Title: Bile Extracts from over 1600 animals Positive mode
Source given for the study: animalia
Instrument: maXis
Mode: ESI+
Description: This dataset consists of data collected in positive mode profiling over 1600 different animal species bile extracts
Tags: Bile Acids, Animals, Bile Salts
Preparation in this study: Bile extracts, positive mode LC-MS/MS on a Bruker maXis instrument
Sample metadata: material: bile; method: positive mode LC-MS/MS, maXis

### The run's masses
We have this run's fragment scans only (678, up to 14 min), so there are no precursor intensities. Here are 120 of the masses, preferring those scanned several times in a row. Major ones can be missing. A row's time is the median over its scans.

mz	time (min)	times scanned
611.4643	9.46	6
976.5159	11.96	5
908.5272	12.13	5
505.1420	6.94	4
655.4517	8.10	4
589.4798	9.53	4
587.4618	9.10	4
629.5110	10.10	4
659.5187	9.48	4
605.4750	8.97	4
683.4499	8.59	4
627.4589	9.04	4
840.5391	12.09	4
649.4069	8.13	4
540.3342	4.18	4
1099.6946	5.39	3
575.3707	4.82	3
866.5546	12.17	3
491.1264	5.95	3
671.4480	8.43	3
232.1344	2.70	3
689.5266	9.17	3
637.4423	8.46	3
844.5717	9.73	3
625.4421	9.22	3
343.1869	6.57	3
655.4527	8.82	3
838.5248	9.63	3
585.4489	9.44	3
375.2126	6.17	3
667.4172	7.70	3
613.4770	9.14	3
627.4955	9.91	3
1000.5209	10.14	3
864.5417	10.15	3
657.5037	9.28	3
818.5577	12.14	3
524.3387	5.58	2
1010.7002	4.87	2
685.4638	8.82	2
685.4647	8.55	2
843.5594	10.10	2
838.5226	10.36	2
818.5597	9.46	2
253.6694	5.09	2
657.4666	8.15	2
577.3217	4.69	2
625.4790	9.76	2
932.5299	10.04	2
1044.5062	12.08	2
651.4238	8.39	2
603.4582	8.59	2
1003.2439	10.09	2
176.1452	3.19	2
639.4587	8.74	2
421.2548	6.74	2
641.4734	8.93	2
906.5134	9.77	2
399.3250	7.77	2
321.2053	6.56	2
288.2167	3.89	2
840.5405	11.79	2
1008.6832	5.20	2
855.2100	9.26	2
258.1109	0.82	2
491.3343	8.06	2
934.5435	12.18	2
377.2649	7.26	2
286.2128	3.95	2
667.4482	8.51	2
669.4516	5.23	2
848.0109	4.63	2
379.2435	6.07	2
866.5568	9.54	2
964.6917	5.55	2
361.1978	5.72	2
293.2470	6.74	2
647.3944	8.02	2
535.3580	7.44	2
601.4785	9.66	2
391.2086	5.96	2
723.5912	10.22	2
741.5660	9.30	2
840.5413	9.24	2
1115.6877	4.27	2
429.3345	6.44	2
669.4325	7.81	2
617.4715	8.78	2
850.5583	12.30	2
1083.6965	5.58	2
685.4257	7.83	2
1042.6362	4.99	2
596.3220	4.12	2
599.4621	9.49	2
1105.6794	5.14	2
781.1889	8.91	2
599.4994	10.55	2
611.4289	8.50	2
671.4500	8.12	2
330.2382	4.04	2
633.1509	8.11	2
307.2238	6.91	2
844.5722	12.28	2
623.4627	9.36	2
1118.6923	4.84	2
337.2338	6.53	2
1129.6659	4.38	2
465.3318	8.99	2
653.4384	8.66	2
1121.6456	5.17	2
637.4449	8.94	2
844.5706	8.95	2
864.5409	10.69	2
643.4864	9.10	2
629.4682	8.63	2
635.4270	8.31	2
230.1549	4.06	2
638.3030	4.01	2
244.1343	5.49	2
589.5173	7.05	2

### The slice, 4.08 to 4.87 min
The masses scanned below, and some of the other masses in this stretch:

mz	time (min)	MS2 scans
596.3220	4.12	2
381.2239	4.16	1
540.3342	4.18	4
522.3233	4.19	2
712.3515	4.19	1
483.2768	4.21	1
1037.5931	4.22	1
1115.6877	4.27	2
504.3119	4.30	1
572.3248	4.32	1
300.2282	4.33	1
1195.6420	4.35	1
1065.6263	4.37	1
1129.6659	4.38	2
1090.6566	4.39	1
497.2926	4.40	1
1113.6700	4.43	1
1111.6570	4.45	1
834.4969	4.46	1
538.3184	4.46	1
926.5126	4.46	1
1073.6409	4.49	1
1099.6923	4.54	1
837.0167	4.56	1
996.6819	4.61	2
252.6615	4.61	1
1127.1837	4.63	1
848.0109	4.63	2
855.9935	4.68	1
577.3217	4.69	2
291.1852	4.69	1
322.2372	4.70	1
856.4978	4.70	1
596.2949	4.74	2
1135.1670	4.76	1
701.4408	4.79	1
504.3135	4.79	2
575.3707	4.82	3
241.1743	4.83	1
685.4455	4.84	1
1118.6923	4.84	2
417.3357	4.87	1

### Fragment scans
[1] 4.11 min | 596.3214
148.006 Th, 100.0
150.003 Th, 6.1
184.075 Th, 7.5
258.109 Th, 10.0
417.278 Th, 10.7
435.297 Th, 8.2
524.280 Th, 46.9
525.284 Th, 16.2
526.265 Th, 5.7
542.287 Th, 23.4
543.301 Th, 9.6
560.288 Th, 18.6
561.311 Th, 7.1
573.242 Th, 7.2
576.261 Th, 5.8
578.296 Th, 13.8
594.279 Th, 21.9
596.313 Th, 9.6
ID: Ion C29H51NNaO8S+, likely [M+Na]+ of C29H51NO8S; structure open. (p = 0.75).
Assigned peaks:
148.006: C4H6NO3S+
150.003: C3H4NO6+
258.109: C13H17NNaO3+
435.297: C22H43O8+
Candidates for C29H51NO8S [M+Na]+, with the chance of each:
CC(CCC(O)C(C)C(=O)NCCS(=O)(=O)O)C1CCC2C3C(O)CC4CC(O)CCC4(C)C3CC(O)C12C: 10%
none of these: 90%

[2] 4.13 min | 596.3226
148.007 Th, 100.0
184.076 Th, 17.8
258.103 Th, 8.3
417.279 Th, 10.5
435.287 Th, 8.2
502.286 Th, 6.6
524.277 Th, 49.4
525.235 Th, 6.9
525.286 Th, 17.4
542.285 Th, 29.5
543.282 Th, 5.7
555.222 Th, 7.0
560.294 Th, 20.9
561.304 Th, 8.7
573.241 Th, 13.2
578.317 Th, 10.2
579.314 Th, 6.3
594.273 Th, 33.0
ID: Tentatively CC(CCC(O)C(C)C(=O)NCCS(=O)(=O)O)C1CCC2C3C(O)CC4CC(O)CCC4(C)C3CC(O)C12C or a related isomer (C29H51NO8S, [M+Na]+). (p = 0.65).
Assigned peaks:
148.007: C4H6NO3S+
502.286: C25H44NO7S+ (loss of C4H7NaO)

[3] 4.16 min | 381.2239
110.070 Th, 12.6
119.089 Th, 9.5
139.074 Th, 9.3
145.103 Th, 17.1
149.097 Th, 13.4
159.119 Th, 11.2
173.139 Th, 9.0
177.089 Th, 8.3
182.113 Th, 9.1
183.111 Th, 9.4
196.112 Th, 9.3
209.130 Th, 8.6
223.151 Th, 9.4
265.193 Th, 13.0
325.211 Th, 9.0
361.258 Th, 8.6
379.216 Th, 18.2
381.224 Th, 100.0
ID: Ion formula probably C21H33O6+. Another ion of the same compound would help confirm this.

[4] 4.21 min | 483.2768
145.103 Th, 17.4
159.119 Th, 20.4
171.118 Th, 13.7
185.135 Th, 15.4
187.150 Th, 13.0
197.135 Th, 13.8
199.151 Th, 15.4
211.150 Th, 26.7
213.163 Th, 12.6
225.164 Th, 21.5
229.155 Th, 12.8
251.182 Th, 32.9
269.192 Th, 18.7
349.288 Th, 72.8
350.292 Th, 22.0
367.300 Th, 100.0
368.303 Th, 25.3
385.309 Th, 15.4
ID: Composition C26H43O6S+; not identified further. (p = 0.96). Class: Steroids and steroid derivatives.
Assigned peaks:
145.103: C8H17S+
159.119: C9H19S+
171.118: C13H15+
185.135: C11H21S+
197.135: C12H21S+
199.151: C12H23S+
211.150: C13H23S+
213.163: C16H21+
225.164: C17H21+
251.182: C16H27S+
367.300: C23H43OS+
385.309: C26H41O2+ (loss of H2O4S)

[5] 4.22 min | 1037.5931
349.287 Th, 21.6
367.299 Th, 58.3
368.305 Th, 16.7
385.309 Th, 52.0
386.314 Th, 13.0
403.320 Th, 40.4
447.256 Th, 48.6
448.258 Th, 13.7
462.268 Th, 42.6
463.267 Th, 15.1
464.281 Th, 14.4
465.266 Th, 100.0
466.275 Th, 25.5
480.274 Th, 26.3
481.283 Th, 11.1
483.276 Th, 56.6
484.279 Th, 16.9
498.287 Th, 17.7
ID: Composition C52H93O16S2+; not identified further. A better scan would help confirm this. (p = 0.97).
Assigned peaks:
349.287: C26H37+

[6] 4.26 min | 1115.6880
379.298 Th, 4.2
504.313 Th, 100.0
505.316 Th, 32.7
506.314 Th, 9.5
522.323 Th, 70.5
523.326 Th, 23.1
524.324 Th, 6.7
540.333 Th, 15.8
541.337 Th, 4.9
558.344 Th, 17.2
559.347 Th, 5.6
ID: Composition C58H103N2O14S2+; not identified further.

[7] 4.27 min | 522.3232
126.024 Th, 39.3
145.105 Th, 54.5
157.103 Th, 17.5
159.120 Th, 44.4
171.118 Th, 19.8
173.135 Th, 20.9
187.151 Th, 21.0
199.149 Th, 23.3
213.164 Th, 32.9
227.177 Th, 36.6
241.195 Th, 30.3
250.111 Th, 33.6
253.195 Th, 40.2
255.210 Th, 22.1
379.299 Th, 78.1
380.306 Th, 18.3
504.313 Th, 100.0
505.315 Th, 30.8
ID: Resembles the [M+H-2H2O]+ spectrum of Anhydroscymnol (CC(CCC1OCC1CO)C1CCC2C3C(O)CC4CC(O)CCC4(C)C3CC(O)C12C, m/z 415.3207); the precursor differs by +C2H5NO2S. Ion formula C29H48NO5S+. Suggests taurine added as an amide. The link is tentative.
Assigned peaks:
145.105: C8H17S+
157.103: C9H17S+
159.120: C9H19S+
171.118: C13H15+
173.135: C10H21S+
187.151: C11H23S+
199.149: C15H19+
213.164: C16H21+
227.177: C17H23+
241.195: C18H25+
253.195: C19H25+
255.210: C19H27+
504.313: C29H46NO4S+ (loss of H2O)

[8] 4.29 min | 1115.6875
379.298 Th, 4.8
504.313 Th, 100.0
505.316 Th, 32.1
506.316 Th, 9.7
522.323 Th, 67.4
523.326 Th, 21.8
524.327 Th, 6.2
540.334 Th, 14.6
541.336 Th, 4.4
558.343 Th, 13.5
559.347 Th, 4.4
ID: Composition C58H103N2O14S2+; not identified further.

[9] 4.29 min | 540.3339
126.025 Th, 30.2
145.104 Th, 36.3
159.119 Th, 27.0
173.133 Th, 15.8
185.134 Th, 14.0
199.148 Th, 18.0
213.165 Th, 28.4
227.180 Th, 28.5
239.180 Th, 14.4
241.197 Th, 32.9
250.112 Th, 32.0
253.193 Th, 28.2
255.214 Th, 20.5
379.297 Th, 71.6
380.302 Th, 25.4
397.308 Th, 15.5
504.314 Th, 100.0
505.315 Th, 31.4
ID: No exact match. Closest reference: Taurocholic acid, CC(CCC(=O)NCCS(=O)(=O)O)C1CCC2C3C(O)CC4CC(O)CCC4(C)C3CC(O)C12C ([M+H-H2O]+ 498.2884), shifted by +42.0470 (+C3H6). Ion formula C29H50NO6S+. The scaffold is a hypothesis.
Assigned peaks:
145.104: C8H17S+
159.119: C9H19S+
173.133: C13H17+
185.134: C14H17+
199.148: C15H19+
241.197: C15H29S+
250.112: C10H20NO4S+
253.193: C19H25+
255.214: C16H31S+
379.297: C27H39O+
504.314: C29H46NO4S+ (loss of 2 H2O)

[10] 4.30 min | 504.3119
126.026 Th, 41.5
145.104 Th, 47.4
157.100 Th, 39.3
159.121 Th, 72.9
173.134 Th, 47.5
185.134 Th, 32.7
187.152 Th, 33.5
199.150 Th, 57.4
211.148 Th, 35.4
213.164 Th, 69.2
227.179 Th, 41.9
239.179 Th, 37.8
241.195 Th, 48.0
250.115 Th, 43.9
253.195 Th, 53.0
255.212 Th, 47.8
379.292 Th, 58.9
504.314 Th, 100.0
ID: Ion formula probably C29H46NO4S+. (p = 0.69).
Assigned peaks:
145.104: C8H17S+
157.100: C12H13+
159.121: C9H19S+
173.134: C10H21S+
185.134: C14H17+
187.152: C11H23S+
199.150: C12H23S+
211.148: C16H19+
213.164: C16H21+
227.179: C17H23+
239.179: C18H23+
241.195: C18H25+
253.195: C19H25+
504.314: C29H46NO4S+ (precursor)

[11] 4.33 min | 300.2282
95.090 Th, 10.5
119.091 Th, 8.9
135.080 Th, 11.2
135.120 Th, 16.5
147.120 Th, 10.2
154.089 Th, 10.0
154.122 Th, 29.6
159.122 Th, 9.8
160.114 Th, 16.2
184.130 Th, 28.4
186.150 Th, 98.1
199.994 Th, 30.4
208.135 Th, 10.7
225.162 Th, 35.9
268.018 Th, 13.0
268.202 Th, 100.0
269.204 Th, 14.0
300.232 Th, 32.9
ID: Ion formula probably C18H31NNaO+. Another ion of the same compound would help confirm this. Much of the strong signal is not assigned to this ion.

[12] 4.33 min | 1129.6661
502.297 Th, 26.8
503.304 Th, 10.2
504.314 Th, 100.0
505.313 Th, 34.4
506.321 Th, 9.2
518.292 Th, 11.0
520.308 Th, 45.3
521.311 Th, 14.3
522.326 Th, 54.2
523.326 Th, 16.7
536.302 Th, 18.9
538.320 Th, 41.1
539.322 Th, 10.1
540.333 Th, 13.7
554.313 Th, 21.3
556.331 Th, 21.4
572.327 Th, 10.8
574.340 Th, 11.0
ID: Ion formula probably C58H101N2O15S2+. Another ion of the same compound would help confirm this. Much of the strong signal is not assigned to this ion.

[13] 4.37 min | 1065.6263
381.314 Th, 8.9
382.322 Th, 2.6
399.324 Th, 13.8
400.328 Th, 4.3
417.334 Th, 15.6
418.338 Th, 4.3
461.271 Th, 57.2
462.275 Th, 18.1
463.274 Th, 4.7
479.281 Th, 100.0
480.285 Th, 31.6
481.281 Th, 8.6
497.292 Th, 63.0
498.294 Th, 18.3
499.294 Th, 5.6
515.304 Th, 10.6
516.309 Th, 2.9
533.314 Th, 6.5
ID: Composition C54H97O16S2+; not identified further. (p = 0.96).
Assigned peaks:
399.324: C27H43O2+
417.334: C27H45O3+
Candidates for C27H48O8S [2M+H]+, with the chance of each:
CC(CCCC(C)C1CCC2C3C(O)CC4CC(O)C(O)CC4(C)C3CC(O)C12C)COS(=O)(=O)O (in silico): 7%
CC(CCCC(C)C1CC(O)C2C3CC(O)C4(O)CC(O)CCC4(C)C3CCC12C)COS(=O)(=O)O: 4%
none of these: 89%

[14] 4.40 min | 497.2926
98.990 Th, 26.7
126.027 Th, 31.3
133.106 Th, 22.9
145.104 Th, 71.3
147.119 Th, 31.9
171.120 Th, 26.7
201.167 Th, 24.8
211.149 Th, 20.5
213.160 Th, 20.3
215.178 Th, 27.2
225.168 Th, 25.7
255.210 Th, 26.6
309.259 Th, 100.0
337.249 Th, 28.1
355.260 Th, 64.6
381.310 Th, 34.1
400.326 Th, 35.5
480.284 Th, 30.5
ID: Ion formula probably C27H45O6S+. (p = 0.82).
Assigned peaks:
98.990: C4H3OS+
145.104: C8H17S+
147.119: C8H19S+
171.120: C10H19S+
201.167: C12H25S+
211.149: C16H19+
215.178: C16H23+
225.168: C14H25S+
255.210: C19H27+
337.249: C24H33O+
355.260: C24H35O2+

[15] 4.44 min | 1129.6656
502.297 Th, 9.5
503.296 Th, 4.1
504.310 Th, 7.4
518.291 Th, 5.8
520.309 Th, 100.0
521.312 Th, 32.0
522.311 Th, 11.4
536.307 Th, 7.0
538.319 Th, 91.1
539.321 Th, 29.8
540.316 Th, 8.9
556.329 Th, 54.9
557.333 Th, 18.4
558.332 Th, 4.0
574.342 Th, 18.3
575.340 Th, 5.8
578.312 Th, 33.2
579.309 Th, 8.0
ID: Ion formula probably C58H101N2O15S2+. Another ion of the same compound would help confirm this. Much of the strong signal is not assigned to this ion.

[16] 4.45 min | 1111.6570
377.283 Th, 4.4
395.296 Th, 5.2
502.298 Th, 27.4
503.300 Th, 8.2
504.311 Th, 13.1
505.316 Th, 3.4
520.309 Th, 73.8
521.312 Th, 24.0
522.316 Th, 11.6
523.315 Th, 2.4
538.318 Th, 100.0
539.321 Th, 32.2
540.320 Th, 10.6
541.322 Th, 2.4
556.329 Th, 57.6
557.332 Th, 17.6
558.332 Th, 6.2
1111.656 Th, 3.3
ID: Ion formula probably C58H99N2O14S2+. Much of the strong signal is not assigned to this ion.

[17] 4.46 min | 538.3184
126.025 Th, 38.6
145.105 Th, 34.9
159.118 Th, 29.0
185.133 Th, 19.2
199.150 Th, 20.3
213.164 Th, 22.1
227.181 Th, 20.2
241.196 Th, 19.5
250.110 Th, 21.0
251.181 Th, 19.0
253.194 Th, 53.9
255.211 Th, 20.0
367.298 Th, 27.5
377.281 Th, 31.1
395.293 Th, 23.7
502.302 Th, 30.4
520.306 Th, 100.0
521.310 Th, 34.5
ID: Likely CC(CCC(O)C(C)C(=O)NCCS(=O)(=O)O)C1CCC2C3C(O)CC4CC(O)CCC4(C)C3CC(O)C12C or a close isomer (C29H51NO8S, [M+H-2H2O]+). (p = 0.70).
Assigned peaks:
145.105: C8H17S+
159.118: C12H15+
185.133: C14H17+
199.150: C12H23S+
213.164: C16H21+
227.181: C14H27S+
250.110: C10H20NO4S+
253.194: C19H25+
367.298: C26H39O+
377.281: C27H37O+
395.293: C27H39O2+
502.302: C29H44NO4S+ (loss of 2 H2O)
520.306: C29H46NO5S+ (loss of H2O)

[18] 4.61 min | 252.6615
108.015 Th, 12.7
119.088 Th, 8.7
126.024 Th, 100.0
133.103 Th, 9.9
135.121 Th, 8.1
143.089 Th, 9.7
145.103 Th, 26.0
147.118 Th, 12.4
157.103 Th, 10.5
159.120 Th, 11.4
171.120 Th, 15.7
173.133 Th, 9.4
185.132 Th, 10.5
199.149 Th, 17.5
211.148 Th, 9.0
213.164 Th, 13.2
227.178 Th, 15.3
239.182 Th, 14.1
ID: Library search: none. Formula: undetermined.

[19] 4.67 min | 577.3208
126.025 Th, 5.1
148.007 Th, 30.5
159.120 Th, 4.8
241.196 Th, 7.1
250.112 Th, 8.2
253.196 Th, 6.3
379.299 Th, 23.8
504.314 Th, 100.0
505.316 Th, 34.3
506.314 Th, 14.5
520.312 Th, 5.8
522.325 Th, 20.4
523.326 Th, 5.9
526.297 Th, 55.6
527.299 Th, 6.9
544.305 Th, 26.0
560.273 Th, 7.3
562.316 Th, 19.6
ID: Ion formula probably C30H50NaO7S+. Another ion of the same compound would help confirm this. (p = 0.56).
Assigned peaks:
159.120: C9H19S+

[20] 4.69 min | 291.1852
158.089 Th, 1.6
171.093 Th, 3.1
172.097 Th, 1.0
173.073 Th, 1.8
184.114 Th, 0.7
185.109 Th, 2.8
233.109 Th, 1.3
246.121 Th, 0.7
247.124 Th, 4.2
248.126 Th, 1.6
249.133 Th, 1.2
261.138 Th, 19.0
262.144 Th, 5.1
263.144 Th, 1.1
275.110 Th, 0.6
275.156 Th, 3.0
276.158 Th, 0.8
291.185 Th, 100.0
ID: Ion formula probably C20H23N2+. (p = 0.75).
Assigned peaks:
171.093: C11H11N2+
247.124: C17H15N2+ (loss of C3H8)
261.138: C18H17N2+ (loss of C2H6)
275.156: C19H19N2+ (loss of CH4)
291.185: C20H23N2+ (precursor)

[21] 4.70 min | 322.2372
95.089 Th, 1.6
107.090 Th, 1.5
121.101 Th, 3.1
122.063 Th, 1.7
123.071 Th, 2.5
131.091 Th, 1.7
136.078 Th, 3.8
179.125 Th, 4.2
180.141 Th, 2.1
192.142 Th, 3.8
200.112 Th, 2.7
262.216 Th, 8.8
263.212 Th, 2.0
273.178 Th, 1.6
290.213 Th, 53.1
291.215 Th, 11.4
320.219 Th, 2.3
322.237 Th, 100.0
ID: Ion C19H32NO3+, likely [M+H]+ of C19H31NO3; structure open. A better scan would help confirm this. (p = 0.92).
Assigned peaks:
121.101: C9H13+
262.216: C17H28NO+ (loss of C2H4O2)
290.213: C18H28NO2+ (loss of CH4O)
322.237: C19H32NO3+ (precursor)
Candidates for C19H31NO3 [M+H]+, with the chance of each:
methyl 12-(5-hydroxy-6-methyl-2-pyridinyl)dodecanoate, COC(=O)CCCCCCCCCCCc1ccc(O)c(C)n1: 24%
none of these: 76%

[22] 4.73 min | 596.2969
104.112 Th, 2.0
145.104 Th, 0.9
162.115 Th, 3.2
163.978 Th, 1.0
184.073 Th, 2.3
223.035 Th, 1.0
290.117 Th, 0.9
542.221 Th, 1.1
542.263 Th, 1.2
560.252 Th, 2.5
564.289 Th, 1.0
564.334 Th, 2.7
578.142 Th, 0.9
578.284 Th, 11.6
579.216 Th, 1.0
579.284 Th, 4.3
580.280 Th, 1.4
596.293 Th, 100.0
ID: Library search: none. Formula: undetermined. Losses from the precursor: H2O to 578.284, 3 H2O to 542.263.

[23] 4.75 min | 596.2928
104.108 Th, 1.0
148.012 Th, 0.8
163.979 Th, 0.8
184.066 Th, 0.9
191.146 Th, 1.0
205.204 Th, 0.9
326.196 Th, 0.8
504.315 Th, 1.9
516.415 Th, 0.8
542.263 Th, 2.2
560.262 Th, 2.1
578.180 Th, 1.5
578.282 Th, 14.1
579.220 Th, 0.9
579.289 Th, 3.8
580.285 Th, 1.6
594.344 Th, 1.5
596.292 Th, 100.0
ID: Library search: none. Formula: undetermined. Losses from the precursor: H2O to 578.282, 3 H2O to 542.263. Fragments with one fitting formula: 104.108 C5H14NO+.

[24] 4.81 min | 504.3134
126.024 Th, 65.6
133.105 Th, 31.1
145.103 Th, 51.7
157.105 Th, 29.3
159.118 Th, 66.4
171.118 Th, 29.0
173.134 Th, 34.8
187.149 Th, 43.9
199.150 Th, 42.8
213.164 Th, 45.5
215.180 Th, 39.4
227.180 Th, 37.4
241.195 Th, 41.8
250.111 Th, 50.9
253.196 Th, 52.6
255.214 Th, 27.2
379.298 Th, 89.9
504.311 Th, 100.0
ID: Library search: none. Formula: undetermined.

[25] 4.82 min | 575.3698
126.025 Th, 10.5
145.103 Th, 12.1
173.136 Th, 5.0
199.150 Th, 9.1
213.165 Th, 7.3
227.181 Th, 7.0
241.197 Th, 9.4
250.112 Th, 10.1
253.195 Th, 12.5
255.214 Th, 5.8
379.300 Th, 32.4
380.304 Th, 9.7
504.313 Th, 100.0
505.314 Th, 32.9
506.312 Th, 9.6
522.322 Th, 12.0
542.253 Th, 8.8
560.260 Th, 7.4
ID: Ion C29H55N2O7S+, likely [M+NH4]+ of C29H51NO7S; structure open. (p = 0.96). Class: Steroids and steroid derivatives.
Assigned peaks:
145.103: C8H17S+
173.136: C10H21S+
199.150: C12H23S+
250.112: C10H20NO4S+
253.195: C19H25+
255.214: C16H31S+
504.313: C29H46NO4S+
506.312: C25H48NO7S+ (loss of C4H7N)
522.322: C29H48NO5S+ (loss of 2 H2O + NH3)
Candidates for C29H51NO7S [M+NH4]+, with the chance of each:
CC(CCCC(C)C1CCC2C3C(O)CC4CC(O)CCC4(C)C3CC(O)C12C)C(=O)NCCS(=O)(=O)O: 47%
none of these: 53%

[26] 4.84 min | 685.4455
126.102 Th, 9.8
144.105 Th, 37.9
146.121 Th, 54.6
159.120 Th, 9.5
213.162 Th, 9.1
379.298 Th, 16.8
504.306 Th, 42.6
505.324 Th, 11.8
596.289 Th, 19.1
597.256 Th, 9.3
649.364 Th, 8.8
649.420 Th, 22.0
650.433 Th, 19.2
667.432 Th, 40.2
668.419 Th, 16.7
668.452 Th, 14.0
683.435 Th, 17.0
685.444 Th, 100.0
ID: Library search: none. Formula: undetermined. Losses from the precursor: NH3 to 668.419, H2O to 667.432.

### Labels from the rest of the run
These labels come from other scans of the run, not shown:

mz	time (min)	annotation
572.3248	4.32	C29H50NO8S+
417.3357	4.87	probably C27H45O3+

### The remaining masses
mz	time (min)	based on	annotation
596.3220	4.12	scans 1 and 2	tentatively CC(CCC(O)C(C)C(=O)NCCS(=O)(=O)O)C1CCC2C3C(O)CC4CC(O)CCC4(C)C3CC(O)C12C or an isomer, C29H51NO8S [M+Na]+
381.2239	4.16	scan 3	tentatively C21H33O6+
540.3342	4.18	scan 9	C29H50NO6S+
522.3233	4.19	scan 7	C29H48NO5S+
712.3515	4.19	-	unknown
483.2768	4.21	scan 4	C26H43O6S+
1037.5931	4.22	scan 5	probably C52H93O16S2+
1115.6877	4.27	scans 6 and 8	probably C58H103N2O14S2+
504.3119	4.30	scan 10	tentatively C29H46NO4S+
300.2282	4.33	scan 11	tentatively C18H31NNaO+ (the spectrum may be mixed)
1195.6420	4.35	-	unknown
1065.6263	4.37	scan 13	C54H97O16S2+
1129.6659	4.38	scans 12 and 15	tentatively C58H101N2O15S2+ (the spectrum may be mixed)
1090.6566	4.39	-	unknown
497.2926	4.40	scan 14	tentatively C27H45O6S+
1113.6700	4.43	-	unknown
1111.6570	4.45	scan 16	tentatively C58H99N2O14S2+ (the spectrum may be mixed)
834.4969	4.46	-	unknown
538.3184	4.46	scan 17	likely CC(CCC(O)C(C)C(=O)NCCS(=O)(=O)O)C1CCC2C3C(O)CC4CC(O)CCC4(C)C3CC(O)C12C or an isomer, C29H51NO8S [M+H-2H2O]+
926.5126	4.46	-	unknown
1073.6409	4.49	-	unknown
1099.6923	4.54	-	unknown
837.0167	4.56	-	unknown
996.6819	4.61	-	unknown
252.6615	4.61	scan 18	unknown
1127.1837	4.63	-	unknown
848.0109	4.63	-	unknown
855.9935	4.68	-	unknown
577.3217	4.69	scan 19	tentatively C30H50NaO7S+
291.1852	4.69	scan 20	tentatively C20H23N2+
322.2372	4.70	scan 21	probably C19H31NO3 [M+H]+
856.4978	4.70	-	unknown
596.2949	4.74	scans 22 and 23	unknown
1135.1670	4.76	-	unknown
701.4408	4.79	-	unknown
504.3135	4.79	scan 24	unknown
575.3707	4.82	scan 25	probably C29H51NO7S [M+NH4]+
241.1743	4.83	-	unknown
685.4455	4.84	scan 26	unknown
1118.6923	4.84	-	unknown